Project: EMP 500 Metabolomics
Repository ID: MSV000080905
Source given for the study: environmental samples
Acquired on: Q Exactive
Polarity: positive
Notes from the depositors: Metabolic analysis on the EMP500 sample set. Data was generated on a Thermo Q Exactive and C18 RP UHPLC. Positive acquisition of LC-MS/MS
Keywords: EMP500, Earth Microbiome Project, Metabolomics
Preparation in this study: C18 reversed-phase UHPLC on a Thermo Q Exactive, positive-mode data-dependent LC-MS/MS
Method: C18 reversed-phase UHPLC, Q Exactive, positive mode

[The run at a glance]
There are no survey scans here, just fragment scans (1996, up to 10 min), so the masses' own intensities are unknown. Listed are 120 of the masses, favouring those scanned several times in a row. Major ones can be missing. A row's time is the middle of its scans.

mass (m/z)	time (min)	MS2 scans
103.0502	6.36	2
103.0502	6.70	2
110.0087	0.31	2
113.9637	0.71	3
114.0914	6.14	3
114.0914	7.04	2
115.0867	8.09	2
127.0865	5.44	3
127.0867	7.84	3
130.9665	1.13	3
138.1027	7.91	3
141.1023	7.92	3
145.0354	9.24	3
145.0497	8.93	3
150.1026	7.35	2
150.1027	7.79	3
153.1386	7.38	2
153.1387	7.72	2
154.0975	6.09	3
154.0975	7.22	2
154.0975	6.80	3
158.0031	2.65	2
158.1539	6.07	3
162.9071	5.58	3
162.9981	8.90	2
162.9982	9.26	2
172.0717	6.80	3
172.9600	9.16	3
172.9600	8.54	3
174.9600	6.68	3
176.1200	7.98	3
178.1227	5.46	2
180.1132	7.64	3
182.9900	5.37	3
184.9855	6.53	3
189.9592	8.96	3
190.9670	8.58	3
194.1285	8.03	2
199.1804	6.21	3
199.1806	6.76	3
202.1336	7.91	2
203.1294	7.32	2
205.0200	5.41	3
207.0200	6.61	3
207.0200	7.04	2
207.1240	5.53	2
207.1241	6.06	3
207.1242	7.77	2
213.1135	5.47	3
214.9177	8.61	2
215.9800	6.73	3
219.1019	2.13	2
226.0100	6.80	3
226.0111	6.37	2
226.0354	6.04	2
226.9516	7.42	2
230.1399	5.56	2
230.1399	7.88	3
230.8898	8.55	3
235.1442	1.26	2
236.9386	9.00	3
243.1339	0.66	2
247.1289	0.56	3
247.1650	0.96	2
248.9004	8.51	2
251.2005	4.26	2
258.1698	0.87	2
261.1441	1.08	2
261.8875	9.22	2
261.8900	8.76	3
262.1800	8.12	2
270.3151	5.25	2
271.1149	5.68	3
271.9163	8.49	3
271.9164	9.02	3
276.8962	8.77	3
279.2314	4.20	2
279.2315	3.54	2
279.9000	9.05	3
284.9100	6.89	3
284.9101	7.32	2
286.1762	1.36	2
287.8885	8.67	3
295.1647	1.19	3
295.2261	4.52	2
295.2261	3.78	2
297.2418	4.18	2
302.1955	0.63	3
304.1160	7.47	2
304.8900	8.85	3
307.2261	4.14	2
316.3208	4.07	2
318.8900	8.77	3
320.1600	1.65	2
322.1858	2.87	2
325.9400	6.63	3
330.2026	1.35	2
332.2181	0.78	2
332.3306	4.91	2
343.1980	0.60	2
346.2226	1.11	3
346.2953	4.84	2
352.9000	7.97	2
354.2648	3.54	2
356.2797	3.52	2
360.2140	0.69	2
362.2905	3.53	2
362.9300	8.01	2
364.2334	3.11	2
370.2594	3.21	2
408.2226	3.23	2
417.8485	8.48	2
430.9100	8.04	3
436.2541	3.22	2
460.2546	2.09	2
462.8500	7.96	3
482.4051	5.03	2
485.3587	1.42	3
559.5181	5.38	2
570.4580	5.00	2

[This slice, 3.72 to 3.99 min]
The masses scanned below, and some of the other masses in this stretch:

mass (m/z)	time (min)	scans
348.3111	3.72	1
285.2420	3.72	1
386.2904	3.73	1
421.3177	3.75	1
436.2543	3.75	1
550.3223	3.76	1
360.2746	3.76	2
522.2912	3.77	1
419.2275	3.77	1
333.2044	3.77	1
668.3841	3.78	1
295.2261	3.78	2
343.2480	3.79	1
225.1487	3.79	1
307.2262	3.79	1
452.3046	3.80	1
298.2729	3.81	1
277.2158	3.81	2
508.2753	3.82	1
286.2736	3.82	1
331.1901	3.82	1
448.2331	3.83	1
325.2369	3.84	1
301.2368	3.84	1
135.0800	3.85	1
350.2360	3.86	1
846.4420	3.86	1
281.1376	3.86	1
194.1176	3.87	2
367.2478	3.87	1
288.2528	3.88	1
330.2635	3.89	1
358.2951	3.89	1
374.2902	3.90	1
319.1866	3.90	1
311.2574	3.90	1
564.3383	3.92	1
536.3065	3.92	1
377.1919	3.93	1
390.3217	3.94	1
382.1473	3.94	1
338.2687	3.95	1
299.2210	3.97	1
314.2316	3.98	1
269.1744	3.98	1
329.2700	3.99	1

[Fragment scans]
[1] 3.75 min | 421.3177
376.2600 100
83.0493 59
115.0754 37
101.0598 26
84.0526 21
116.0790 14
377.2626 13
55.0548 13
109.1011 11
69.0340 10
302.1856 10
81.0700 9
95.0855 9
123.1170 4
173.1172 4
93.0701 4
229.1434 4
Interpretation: Losses from the precursor: C2H7N to 376.2600. Fragments with one fitting formula: 109.1011 C8H13+, 95.0855 C7H11+, 81.0700 C6H9+, 69.0340 C4H5O+, 55.0548 C4H7+. Ranked ion formulas (unconfirmed): C23H41N4O3+ 0.19. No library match.

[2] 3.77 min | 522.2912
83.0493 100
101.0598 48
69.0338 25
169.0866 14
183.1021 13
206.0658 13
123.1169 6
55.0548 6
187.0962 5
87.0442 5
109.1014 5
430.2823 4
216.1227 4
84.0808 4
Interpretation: Likely formula C24H40O11 ([M+NH4]+, ion C24H44NO11+). Likely class: Carboxylic acids and derivatives.
Assigned peaks: 55.0548 = C4H7+; 69.0338 = C4H5O+; 83.0493 = C5H7O+; 87.0442 = C4H7O2+; 101.0598 = C5H9O2+; 109.1014 = C8H13+; 123.1169 = C9H15+; 169.0866 = C9H13O3+; 183.1021 = C10H15O3+; 187.0962 = C9H15O4+; 206.0658 = C7H12NO6+; 216.1227 = C10H18NO4+; 430.2823 = C22H40NO7+ loss of C2H4O4

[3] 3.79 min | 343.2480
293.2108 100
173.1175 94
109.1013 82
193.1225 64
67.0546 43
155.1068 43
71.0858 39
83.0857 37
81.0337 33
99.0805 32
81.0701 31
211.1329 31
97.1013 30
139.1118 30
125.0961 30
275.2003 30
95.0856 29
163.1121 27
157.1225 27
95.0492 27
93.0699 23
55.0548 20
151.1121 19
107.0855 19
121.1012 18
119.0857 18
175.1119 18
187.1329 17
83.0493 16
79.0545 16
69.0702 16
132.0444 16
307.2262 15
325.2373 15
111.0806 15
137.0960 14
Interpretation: Tentatively the lipid FA 18:2;O3 methyl ester (C19H34O5, [M+H]+).
Assigned peaks: 55.0548 = C4H7+; 67.0546 = C5H7+; 69.0702 = C5H9+; 71.0858 = C5H11+; 79.0545 = C6H7+; 81.0337 = C5H5O+; 81.0701 = C6H9+; 83.0493 = C5H7O+; 83.0857 = C6H11+; 93.0699 = C7H9+; 95.0492 = C6H7O+; 95.0856 = C7H11+; 97.1013 = C7H13+; 99.0805 = C6H11O+; 107.0855 = C8H11+; 109.1013 = C8H13+; 111.0806 = C7H11O+; 119.0857 = C9H11+; 121.1012 = C9H13+; 125.0961 = C8H13O+; 137.0960 = C9H13O+; 139.1118 = C9H15O+; 151.1121 = C10H15O+; 155.1068 = C9H15O2+; 157.1225 = C9H17O2+; 163.1121 = C11H15O+; 173.1175 = C9H17O3+; 175.1119 = C12H15O+; 187.1329 = C10H19O3+; 211.1329 = C12H19O3+; 275.2003 = C18H27O2+; 293.2108 = C18H29O3+; 307.2262 = C19H31O3+ loss of 2 H2O; 325.2373 = C19H33O4+ loss of H2O

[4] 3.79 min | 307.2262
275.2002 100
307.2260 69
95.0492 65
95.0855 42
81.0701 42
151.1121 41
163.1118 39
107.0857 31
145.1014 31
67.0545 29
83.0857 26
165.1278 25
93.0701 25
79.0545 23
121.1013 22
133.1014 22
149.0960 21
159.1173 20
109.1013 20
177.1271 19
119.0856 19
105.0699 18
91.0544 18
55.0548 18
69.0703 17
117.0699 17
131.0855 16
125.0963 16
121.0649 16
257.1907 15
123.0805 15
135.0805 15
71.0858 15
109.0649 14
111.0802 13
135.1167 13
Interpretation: Comes out with scan 3, and the two masses fit one molecule, C19H34O5, as [M+H]+ there and [M+H-2H2O]+ here. The ion is then C19H31O3+.
Assigned peaks: 55.0548 = C4H7+; 67.0545 = C5H7+; 69.0703 = C5H9+; 71.0858 = C5H11+; 79.0545 = C6H7+; 81.0701 = C6H9+; 83.0857 = C6H11+; 91.0544 = C7H7+; 93.0701 = C7H9+; 95.0492 = C6H7O+; 95.0855 = C7H11+; 105.0699 = C8H9+; 107.0857 = C8H11+; 109.0649 = C7H9O+; 109.1013 = C8H13+; 111.0802 = C7H11O+; 117.0699 = C9H9+; 119.0856 = C9H11+; 121.0649 = C8H9O+; 121.1013 = C9H13+; 123.0805 = C8H11O+; 125.0963 = C8H13O+; 131.0855 = C10H11+; 133.1014 = C10H13+; 135.0805 = C9H11O+; 135.1167 = C10H15+; 145.1014 = C11H13+; 149.0960 = C10H13O+; 151.1121 = C10H15O+; 159.1173 = C12H15+; 163.1118 = C11H15O+; 165.1278 = C11H17O+; 177.1271 = C12H17O+; 275.2002 = C18H27O2+ loss of CH4O; 307.2260 = precursor

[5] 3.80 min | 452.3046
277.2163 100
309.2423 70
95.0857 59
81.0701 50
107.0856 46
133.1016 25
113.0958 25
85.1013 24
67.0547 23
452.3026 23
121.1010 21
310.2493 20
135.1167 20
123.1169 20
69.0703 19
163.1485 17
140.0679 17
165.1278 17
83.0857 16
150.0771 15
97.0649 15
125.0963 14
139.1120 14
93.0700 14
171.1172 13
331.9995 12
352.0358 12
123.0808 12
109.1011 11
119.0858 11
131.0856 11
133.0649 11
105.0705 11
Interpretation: Fragments with one fitting formula: 171.1172 C13H15+, 165.1278 C11H17O+, 163.1485 C12H19+, 139.1120 C9H15O+, 135.1167 C10H15+, 133.1016 C10H13+, 131.0856 C10H11+, 123.1169 C9H15+, 123.0808 C8H11O+, 121.1010 C9H13+, 119.0858 C9H11+, 109.1011 C8H13+, 107.0856 C8H11+, 105.0705 C8H9+, 95.0857 C7H11+, 93.0700 C7H9+, 85.1013 C6H13+, 83.0857 C6H11+, 81.0701 C6H9+, 69.0703 C5H9+, 67.0547 C5H7+. Formula: undetermined. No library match.

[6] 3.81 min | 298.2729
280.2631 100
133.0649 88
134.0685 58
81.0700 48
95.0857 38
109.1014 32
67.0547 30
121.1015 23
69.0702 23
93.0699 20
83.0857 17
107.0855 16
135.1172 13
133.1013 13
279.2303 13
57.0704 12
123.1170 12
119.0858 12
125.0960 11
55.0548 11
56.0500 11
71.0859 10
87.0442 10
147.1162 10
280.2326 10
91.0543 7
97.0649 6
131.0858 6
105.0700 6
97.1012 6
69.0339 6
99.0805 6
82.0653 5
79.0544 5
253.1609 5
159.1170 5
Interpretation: Tentatively the lipid SPB 18:2;O2 (C18H35NO2, [M+H]+).
Assigned peaks: 55.0548 = C4H7+; 56.0500 = C3H6N+; 57.0704 = C4H9+; 67.0547 = C5H7+; 69.0339 = C4H5O+; 69.0702 = C5H9+; 71.0859 = C5H11+; 79.0544 = C6H7+; 81.0700 = C6H9+; 82.0653 = C5H8N+; 83.0857 = C6H11+; 87.0442 = C4H7O2+; 91.0543 = C7H7+; 93.0699 = C7H9+; 95.0857 = C7H11+; 97.0649 = C6H9O+; 97.1012 = C7H13+; 99.0805 = C6H11O+; 105.0700 = C8H9+; 107.0855 = C8H11+; 109.1014 = C8H13+; 119.0858 = C9H11+; 121.1015 = C9H13+; 123.1170 = C9H15+; 125.0960 = C8H13O+; 131.0858 = C10H11+; 133.1013 = C10H13+; 135.1172 = C10H15+; 147.1162 = C11H15+; 159.1170 = C12H15+; 280.2631 = C18H34NO+ loss of H2O

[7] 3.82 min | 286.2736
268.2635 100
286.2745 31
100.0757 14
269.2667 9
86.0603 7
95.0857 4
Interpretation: Likely formula C17H35NO2 ([M+H]+, ion C17H36NO2+).
Assigned peaks: 86.0603 = C4H8NO+; 95.0857 = C7H11+; 100.0757 = C5H10NO+; 268.2635 = C17H34NO+ loss of H2O; 286.2745 = precursor

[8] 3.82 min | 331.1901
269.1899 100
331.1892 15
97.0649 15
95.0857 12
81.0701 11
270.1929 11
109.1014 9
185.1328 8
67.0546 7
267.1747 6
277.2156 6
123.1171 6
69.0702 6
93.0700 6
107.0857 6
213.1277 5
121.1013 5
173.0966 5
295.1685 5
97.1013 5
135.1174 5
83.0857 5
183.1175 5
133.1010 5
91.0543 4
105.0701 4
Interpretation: Ion formula C20H27O4+; adduct and structure open.
Assigned peaks: 67.0546 = C5H7+; 69.0702 = C5H9+; 81.0701 = C6H9+; 83.0857 = C6H11+; 91.0543 = C7H7+; 93.0700 = C7H9+; 95.0857 = C7H11+; 97.0649 = C6H9O+; 97.1013 = C7H13+; 105.0701 = C8H9+; 107.0857 = C8H11+; 109.1014 = C8H13+; 121.1013 = C9H13+; 123.1171 = C9H15+; 133.1010 = C10H13+; 135.1174 = C10H15+; 173.0966 = C12H13O+; 183.1175 = C14H15+; 185.1328 = C14H17+; 213.1277 = C15H17O+; 267.1747 = C19H23O+ loss of CH2O2 + H2O; 269.1899 = C19H25O+ loss of CH2O3; 295.1685 = C20H23O2+ loss of 2 H2O; 331.1892 = precursor

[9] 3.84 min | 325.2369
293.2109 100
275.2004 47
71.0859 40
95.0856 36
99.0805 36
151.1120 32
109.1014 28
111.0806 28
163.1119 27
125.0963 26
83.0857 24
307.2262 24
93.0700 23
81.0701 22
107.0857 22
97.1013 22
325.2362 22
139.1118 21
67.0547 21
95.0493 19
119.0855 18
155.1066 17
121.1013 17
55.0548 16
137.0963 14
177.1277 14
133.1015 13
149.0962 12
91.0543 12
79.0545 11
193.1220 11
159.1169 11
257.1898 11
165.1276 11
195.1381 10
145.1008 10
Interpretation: Elutes with scan 3, and the two masses fit one molecule, C19H34O5, as [M+H]+ there and [M+H-H2O]+ here. That would make the ion C19H33O4+.
Assigned peaks: 55.0548 = C4H7+; 67.0547 = C5H7+; 71.0859 = C5H11+; 79.0545 = C6H7+; 81.0701 = C6H9+; 83.0857 = C6H11+; 91.0543 = C7H7+; 93.0700 = C7H9+; 95.0493 = C6H7O+; 95.0856 = C7H11+; 97.1013 = C7H13+; 99.0805 = C6H11O+; 107.0857 = C8H11+; 109.1014 = C8H13+; 111.0806 = C7H11O+; 119.0855 = C9H11+; 121.1013 = C9H13+; 125.0963 = C8H13O+; 133.1015 = C10H13+; 137.0963 = C9H13O+; 139.1118 = C9H15O+; 145.1008 = C11H13+; 149.0962 = C10H13O+; 151.1120 = C10H15O+; 155.1066 = C9H15O2+; 159.1169 = C12H15+; 163.1119 = C11H15O+; 165.1276 = C11H17O+; 177.1277 = C12H17O+; 193.1220 = C12H17O2+; 195.1381 = C12H19O2+; 257.1898 = C18H25O+; 275.2004 = C18H27O2+; 293.2109 = C18H29O3+ loss of CH4O; 307.2262 = C19H31O3+ loss of H2O; 325.2362 = precursor

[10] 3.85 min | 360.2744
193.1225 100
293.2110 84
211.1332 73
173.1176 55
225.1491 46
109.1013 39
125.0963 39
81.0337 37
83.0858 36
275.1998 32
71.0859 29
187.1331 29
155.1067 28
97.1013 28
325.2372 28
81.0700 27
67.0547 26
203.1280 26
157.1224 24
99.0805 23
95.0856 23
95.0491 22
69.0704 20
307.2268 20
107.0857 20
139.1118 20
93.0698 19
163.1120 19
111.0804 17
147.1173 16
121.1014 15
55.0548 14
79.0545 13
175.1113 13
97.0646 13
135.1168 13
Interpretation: Appears at about the same time as scan 3, and the two masses fit one molecule, C19H34O5, as [M+H]+ there and [M+NH4]+ here. That would make the ion C19H38NO5+.
Assigned peaks: 55.0548 = C4H7+; 67.0547 = C5H7+; 69.0704 = C5H9+; 71.0859 = C5H11+; 79.0545 = C6H7+; 81.0337 = C5H5O+; 81.0700 = C6H9+; 83.0858 = C6H11+; 93.0698 = C7H9+; 95.0491 = C6H7O+; 95.0856 = C7H11+; 97.0646 = C6H9O+; 97.1013 = C7H13+; 99.0805 = C6H11O+; 107.0857 = C8H11+; 109.1013 = C8H13+; 111.0804 = C7H11O+; 121.1014 = C9H13+; 125.0963 = C8H13O+; 135.1168 = C10H15+; 139.1118 = C9H15O+; 147.1173 = C11H15+; 155.1067 = C9H15O2+; 157.1224 = C9H17O2+; 163.1120 = C11H15O+; 173.1176 = C9H17O3+; 175.1113 = C12H15O+; 187.1331 = C10H19O3+; 193.1225 = C12H17O2+; 203.1280 = C10H19O4+; 275.1998 = C18H27O2+; 293.2110 = C18H29O3+; 307.2268 = C19H31O3+ loss of 2 H2O + NH3; 325.2372 = C19H33O4+ loss of H2O + NH3

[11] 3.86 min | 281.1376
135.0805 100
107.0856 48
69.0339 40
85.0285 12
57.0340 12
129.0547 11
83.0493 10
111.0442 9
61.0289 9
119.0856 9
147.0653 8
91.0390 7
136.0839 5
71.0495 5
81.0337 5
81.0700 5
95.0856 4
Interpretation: Ion formula C15H21O5+; adduct and structure open.
Structure candidates for C15H22O6 [M+H-H2O]+, most likely first: Cc1ccc(C2OC(CO)C(O)C(C(O)CO)O2)cc1C, p=27%; Cc1ccc(C2OCC(O)C(C(O)C(O)CO)O2)cc1C, p=9%; Cc1ccc(C2OCC(O)C(C(O)C(O)CO)O2)c(C)c1, p=7%; other, p=57%
Assigned peaks: 57.0340 = C3H5O+; 61.0289 = C2H5O2+; 69.0339 = C4H5O+; 71.0495 = C4H7O+; 81.0337 = C5H5O+; 81.0700 = C6H9+; 83.0493 = C5H7O+; 85.0285 = C4H5O2+; 91.0390 = C3H7O3+; 95.0856 = C7H11+; 107.0856 = C8H11+; 111.0442 = C6H7O2+; 119.0856 = C9H11+; 129.0547 = C6H9O3+; 135.0805 = C9H11O+; 147.0653 = C6H11O4+

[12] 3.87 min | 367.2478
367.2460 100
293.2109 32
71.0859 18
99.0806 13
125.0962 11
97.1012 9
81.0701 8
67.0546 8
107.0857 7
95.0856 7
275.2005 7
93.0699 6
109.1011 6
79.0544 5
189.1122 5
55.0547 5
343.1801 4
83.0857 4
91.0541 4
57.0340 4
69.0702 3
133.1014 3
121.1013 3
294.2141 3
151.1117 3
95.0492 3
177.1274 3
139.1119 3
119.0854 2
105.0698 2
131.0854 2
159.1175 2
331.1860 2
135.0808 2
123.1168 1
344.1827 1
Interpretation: Ion formula C21H35O5+; adduct and structure open.
Assigned peaks: 55.0547 = C4H7+; 57.0340 = C3H5O+; 67.0546 = C5H7+; 69.0702 = C5H9+; 71.0859 = C5H11+; 79.0544 = C6H7+; 81.0701 = C6H9+; 83.0857 = C6H11+; 91.0541 = C7H7+; 93.0699 = C7H9+; 95.0492 = C6H7O+; 95.0856 = C7H11+; 97.1012 = C7H13+; 99.0806 = C6H11O+; 105.0698 = C8H9+; 107.0857 = C8H11+; 109.1011 = C8H13+; 119.0854 = C9H11+; 121.1013 = C9H13+; 123.1168 = C9H15+; 125.0962 = C8H13O+; 131.0854 = C10H11+; 133.1014 = C10H13+; 135.0808 = C9H11O+; 139.1119 = C9H15O+; 151.1117 = C10H15O+; 159.1175 = C12H15+; 177.1274 = C12H17O+; 189.1122 = C9H17O4+; 275.2005 = C18H27O2+ loss of C3H8O3; 293.2109 = C18H29O3+ loss of C3H6O2; 367.2460 = precursor

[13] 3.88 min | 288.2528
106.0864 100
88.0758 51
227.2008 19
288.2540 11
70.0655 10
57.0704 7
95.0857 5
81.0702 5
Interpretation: [M+H]+, C16H33NO3, N(CCO)(CCO)C(=O)CCCCCCCCCCC, Lauryl diethanolamide [level 2] The spectrum does not place double bonds or branches. Belongs to Lipids and lipid-like molecules / Fatty Acyls.
Assigned peaks: 57.0704 = C4H9+; 70.0655 = C4H8N+; 81.0702 = C6H9+; 88.0758 = C4H10NO+; 95.0857 = C7H11+; 106.0864 = C4H12NO2+; 227.2008 = C14H27O2+ loss of C2H7NO; 288.2540 = precursor

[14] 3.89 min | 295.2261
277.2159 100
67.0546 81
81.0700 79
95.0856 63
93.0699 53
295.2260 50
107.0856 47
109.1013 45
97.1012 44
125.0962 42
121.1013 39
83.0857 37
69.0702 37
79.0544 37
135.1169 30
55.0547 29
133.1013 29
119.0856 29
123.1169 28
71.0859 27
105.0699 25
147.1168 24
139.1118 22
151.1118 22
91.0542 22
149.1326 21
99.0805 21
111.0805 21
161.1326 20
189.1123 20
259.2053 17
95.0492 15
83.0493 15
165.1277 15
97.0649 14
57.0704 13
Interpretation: Ion formula C18H31O3+; adduct and structure open.
Assigned peaks: 55.0547 = C4H7+; 57.0704 = C4H9+; 67.0546 = C5H7+; 69.0702 = C5H9+; 71.0859 = C5H11+; 79.0544 = C6H7+; 81.0700 = C6H9+; 83.0493 = C5H7O+; 83.0857 = C6H11+; 91.0542 = C7H7+; 93.0699 = C7H9+; 95.0492 = C6H7O+; 95.0856 = C7H11+; 97.0649 = C6H9O+; 97.1012 = C7H13+; 99.0805 = C6H11O+; 105.0699 = C8H9+; 107.0856 = C8H11+; 109.1013 = C8H13+; 111.0805 = C7H11O+; 119.0856 = C9H11+; 121.1013 = C9H13+; 123.1169 = C9H15+; 125.0962 = C8H13O+; 133.1013 = C10H13+; 135.1169 = C10H15+; 139.1118 = C9H15O+; 147.1168 = C11H15+; 149.1326 = C11H17+; 151.1118 = C10H15O+; 161.1326 = C12H17+; 165.1277 = C11H17O+; 259.2053 = C18H27O+ loss of 2 H2O; 277.2159 = C18H29O2+ loss of H2O; 295.2260 = precursor

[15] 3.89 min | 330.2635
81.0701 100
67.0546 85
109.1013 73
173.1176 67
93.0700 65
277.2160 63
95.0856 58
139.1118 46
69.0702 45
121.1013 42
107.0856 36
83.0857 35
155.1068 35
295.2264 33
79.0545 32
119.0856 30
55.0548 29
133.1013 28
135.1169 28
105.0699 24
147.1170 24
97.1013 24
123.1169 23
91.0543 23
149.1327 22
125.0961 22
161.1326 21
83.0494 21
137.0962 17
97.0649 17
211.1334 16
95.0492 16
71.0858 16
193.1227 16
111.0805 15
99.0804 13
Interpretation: Likely formula C18H32O4 ([M+NH4]+, ion C18H36NO4+).
Assigned peaks: 55.0548 = C4H7+; 67.0546 = C5H7+; 69.0702 = C5H9+; 71.0858 = C5H11+; 79.0545 = C6H7+; 81.0701 = C6H9+; 83.0494 = C5H7O+; 83.0857 = C6H11+; 91.0543 = C7H7+; 93.0700 = C7H9+; 95.0492 = C6H7O+; 95.0856 = C7H11+; 97.0649 = C6H9O+; 97.1013 = C7H13+; 99.0804 = C6H11O+; 105.0699 = C8H9+; 107.0856 = C8H11+; 109.1013 = C8H13+; 111.0805 = C7H11O+; 119.0856 = C9H11+; 121.1013 = C9H13+; 123.1169 = C9H15+; 125.0961 = C8H13O+; 133.1013 = C10H13+; 135.1169 = C10H15+; 137.0962 = C9H13O+; 139.1118 = C9H15O+; 147.1170 = C11H15+; 149.1327 = C11H17+; 155.1068 = C9H15O2+; 161.1326 = C12H17+; 173.1176 = C9H17O3+; 277.2160 = C18H29O2+ loss of 2 H2O + NH3; 295.2264 = C18H31O3+ loss of H2O + NH3

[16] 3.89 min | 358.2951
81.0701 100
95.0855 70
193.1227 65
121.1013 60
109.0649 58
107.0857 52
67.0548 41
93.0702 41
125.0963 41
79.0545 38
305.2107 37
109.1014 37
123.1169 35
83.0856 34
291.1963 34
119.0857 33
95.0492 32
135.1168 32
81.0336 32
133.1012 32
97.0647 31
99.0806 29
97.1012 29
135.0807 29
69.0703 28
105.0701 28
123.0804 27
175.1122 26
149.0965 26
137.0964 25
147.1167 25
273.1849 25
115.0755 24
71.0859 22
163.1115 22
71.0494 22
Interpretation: Likely formula C20H36O4 ([M+NH4]+, ion C20H40NO4+).
Assigned peaks: 67.0548 = C5H7+; 69.0703 = C5H9+; 71.0494 = C4H7O+; 71.0859 = C5H11+; 79.0545 = C6H7+; 81.0336 = C5H5O+; 81.0701 = C6H9+; 83.0856 = C6H11+; 93.0702 = C7H9+; 95.0492 = C6H7O+; 95.0855 = C7H11+; 97.0647 = C6H9O+; 97.1012 = C7H13+; 99.0806 = C6H11O+; 105.0701 = C8H9+; 107.0857 = C8H11+; 109.0649 = C7H9O+; 109.1014 = C8H13+; 115.0755 = C6H11O2+; 119.0857 = C9H11+; 121.1013 = C9H13+; 123.0804 = C8H11O+; 123.1169 = C9H15+; 125.0963 = C8H13O+; 133.1012 = C10H13+; 135.0807 = C9H11O+; 135.1168 = C10H15+; 137.0964 = C9H13O+; 147.1167 = C11H15+; 149.0965 = C10H13O+; 163.1115 = C11H15O+; 175.1122 = C12H15O+; 193.1227 = C12H17O2+

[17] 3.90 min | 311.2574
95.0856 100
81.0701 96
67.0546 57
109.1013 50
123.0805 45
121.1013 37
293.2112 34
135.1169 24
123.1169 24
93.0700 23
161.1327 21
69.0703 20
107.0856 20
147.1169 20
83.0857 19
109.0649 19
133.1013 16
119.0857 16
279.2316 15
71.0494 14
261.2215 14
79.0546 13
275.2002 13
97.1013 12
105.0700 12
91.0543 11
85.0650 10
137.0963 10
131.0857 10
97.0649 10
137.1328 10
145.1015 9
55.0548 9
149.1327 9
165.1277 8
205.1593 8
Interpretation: Ion formula C19H35O3+; adduct and structure open. Likely class: Fatty Acyls.
Assigned peaks: 55.0548 = C4H7+; 67.0546 = C5H7+; 69.0703 = C5H9+; 71.0494 = C4H7O+; 79.0546 = C6H7+; 81.0701 = C6H9+; 83.0857 = C6H11+; 85.0650 = C5H9O+; 91.0543 = C7H7+; 93.0700 = C7H9+; 95.0856 = C7H11+; 97.0649 = C6H9O+; 97.1013 = C7H13+; 105.0700 = C8H9+; 107.0856 = C8H11+; 109.0649 = C7H9O+; 109.1013 = C8H13+; 119.0857 = C9H11+; 121.1013 = C9H13+; 123.0805 = C8H11O+; 123.1169 = C9H15+; 131.0857 = C10H11+; 133.1013 = C10H13+; 135.1169 = C10H15+; 137.0963 = C9H13O+; 137.1328 = C10H17+; 145.1015 = C11H13+; 147.1169 = C11H15+; 149.1327 = C11H17+; 161.1327 = C12H17+; 165.1277 = C11H17O+; 261.2215 = C18H29O+; 279.2316 = C18H31O2+ loss of CH4O

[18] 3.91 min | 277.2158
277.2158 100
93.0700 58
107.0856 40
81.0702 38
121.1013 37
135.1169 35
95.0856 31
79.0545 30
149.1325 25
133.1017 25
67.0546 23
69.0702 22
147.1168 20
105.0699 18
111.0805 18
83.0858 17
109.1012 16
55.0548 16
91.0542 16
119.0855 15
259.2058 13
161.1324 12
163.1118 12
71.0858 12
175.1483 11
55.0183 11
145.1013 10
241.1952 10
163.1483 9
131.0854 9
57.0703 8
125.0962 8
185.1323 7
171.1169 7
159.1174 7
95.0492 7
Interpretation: Appears at about the same time as scan 15, and together they fit one molecule, C18H32O4, as [M+NH4]+ there and [M+H-2H2O]+ here. The ion is then C18H29O2+.
Assigned peaks: 55.0183 = C3H3O+; 55.0548 = C4H7+; 57.0703 = C4H9+; 67.0546 = C5H7+; 69.0702 = C5H9+; 71.0858 = C5H11+; 79.0545 = C6H7+; 81.0702 = C6H9+; 83.0858 = C6H11+; 91.0542 = C7H7+; 93.0700 = C7H9+; 95.0492 = C6H7O+; 95.0856 = C7H11+; 105.0699 = C8H9+; 107.0856 = C8H11+; 109.1012 = C8H13+; 111.0805 = C7H11O+; 119.0855 = C9H11+; 121.1013 = C9H13+; 125.0962 = C8H13O+; 131.0854 = C10H11+; 133.1017 = C10H13+; 135.1169 = C10H15+; 145.1013 = C11H13+; 147.1168 = C11H15+; 149.1325 = C11H17+; 159.1174 = C12H15+; 161.1324 = C12H17+; 163.1118 = C11H15O+; 163.1483 = C12H19+; 175.1483 = C13H19+; 241.1952 = C18H25+ loss of 2 H2O; 259.2058 = C18H27O+ loss of H2O; 277.2158 = precursor

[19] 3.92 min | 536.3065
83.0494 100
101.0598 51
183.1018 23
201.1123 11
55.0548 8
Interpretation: Likely formula C25H42O11 ([M+NH4]+, ion C25H46NO11+).
Assigned peaks: 55.0548 = C4H7+; 83.0494 = C5H7O+; 101.0598 = C5H9O2+; 183.1018 = C10H15O3+; 201.1123 = C10H17O4+

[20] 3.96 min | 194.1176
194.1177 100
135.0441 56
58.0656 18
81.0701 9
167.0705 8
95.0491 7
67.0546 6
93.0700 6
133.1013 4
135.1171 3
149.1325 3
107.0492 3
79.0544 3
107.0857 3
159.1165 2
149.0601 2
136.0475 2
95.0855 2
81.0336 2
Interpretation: Ion formula C11H16NO2+; adduct and structure open.
Assigned peaks: 58.0656 = C3H8N+; 67.0546 = C5H7+; 79.0544 = C6H7+; 81.0336 = C5H5O+; 81.0701 = C6H9+; 93.0700 = C7H9+; 95.0491 = C6H7O+ loss of C5H9NO; 95.0855 = C7H11+ loss of C4H5NO2; 107.0492 = C7H7O+ loss of C4H9NO; 107.0857 = C8H11+ loss of C3H5NO2; 133.1013 = C10H13+ loss of CH3NO2; 135.0441 = C8H7O2+ loss of C3H9N; 135.1171 = C10H15+ loss of CHNO2; 149.0601 = C9H9O2+ loss of C2H7N; 194.1177 = precursor

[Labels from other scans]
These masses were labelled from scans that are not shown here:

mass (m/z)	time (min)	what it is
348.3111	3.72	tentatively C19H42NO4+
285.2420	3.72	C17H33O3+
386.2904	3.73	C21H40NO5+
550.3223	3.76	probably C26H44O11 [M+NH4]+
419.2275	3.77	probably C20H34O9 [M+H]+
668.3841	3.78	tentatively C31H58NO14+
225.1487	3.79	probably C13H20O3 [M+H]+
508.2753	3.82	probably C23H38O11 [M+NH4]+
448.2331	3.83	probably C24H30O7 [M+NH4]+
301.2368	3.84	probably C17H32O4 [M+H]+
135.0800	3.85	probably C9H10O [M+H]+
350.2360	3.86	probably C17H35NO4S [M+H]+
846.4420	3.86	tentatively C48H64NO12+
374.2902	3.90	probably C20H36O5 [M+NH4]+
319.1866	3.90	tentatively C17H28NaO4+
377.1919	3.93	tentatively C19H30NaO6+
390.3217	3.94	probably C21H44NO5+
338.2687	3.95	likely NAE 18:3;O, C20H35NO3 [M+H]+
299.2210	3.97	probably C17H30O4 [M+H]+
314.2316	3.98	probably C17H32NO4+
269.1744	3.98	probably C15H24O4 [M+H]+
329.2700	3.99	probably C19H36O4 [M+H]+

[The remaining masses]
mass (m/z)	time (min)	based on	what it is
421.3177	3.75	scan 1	no label
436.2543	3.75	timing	probably [M+NH4]+ of the molecule that gives 419.2275 (C20H34O9)
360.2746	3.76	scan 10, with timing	probably [M+NH4]+ of the molecule that gives 343.2480 (tentatively FA 18:2;O3 methyl ester)
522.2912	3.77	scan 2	probably C24H40O11 [M+NH4]+
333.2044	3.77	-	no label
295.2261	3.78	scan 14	C18H31O3+
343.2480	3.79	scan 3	tentatively FA 18:2;O3 methyl ester, C19H34O5 [M+H]+
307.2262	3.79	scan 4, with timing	probably [M+H-2H2O]+ of the molecule that gives 343.2480 (tentatively FA 18:2;O3 methyl ester)
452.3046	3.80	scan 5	no label
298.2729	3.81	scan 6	tentatively SPB 18:2;O2, C18H35NO2 [M+H]+
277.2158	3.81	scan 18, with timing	probably [M+H-2H2O]+ of the molecule that gives 330.2635 (C18H32O4)
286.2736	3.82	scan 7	probably C17H35NO2 [M+H]+
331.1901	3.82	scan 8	C20H27O4+
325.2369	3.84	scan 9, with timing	probably [M+H-H2O]+ of the molecule that gives 343.2480 (tentatively FA 18:2;O3 methyl ester)
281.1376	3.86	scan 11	C15H21O5+
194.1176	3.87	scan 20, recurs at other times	C11H16NO2+ (perhaps background, or a peak's tail)
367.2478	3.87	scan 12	C21H35O5+
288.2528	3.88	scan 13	putatively Lauryl diethanolamide or an isomer, C16H33NO3 [M+H]+, usually a lab contaminant
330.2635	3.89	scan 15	probably C18H32O4 [M+NH4]+
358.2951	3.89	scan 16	probably C20H36O4 [M+NH4]+
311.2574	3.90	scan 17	C19H35O3+
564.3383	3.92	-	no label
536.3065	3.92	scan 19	probably C25H42O11 [M+NH4]+
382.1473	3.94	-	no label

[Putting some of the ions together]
- At 3.77 min, 2 masses probably come from one molecule, C20H34O9: 419.2275 [M+H]+ and 436.2543 [M+NH4]+.
- At 3.79 min, 4 masses probably come from one molecule, tentatively FA 18:2;O3 methyl ester (C19H34O5): 343.2480 [M+H]+, 360.2746 [M+NH4]+, 325.2369 [M+H-H2O]+ and 307.2262 [M+H-2H2O]+.
- At 3.89 min, 2 masses probably come from one molecule, C18H32O4: 330.2635 [M+NH4]+ and 277.2158 [M+H-2H2O]+.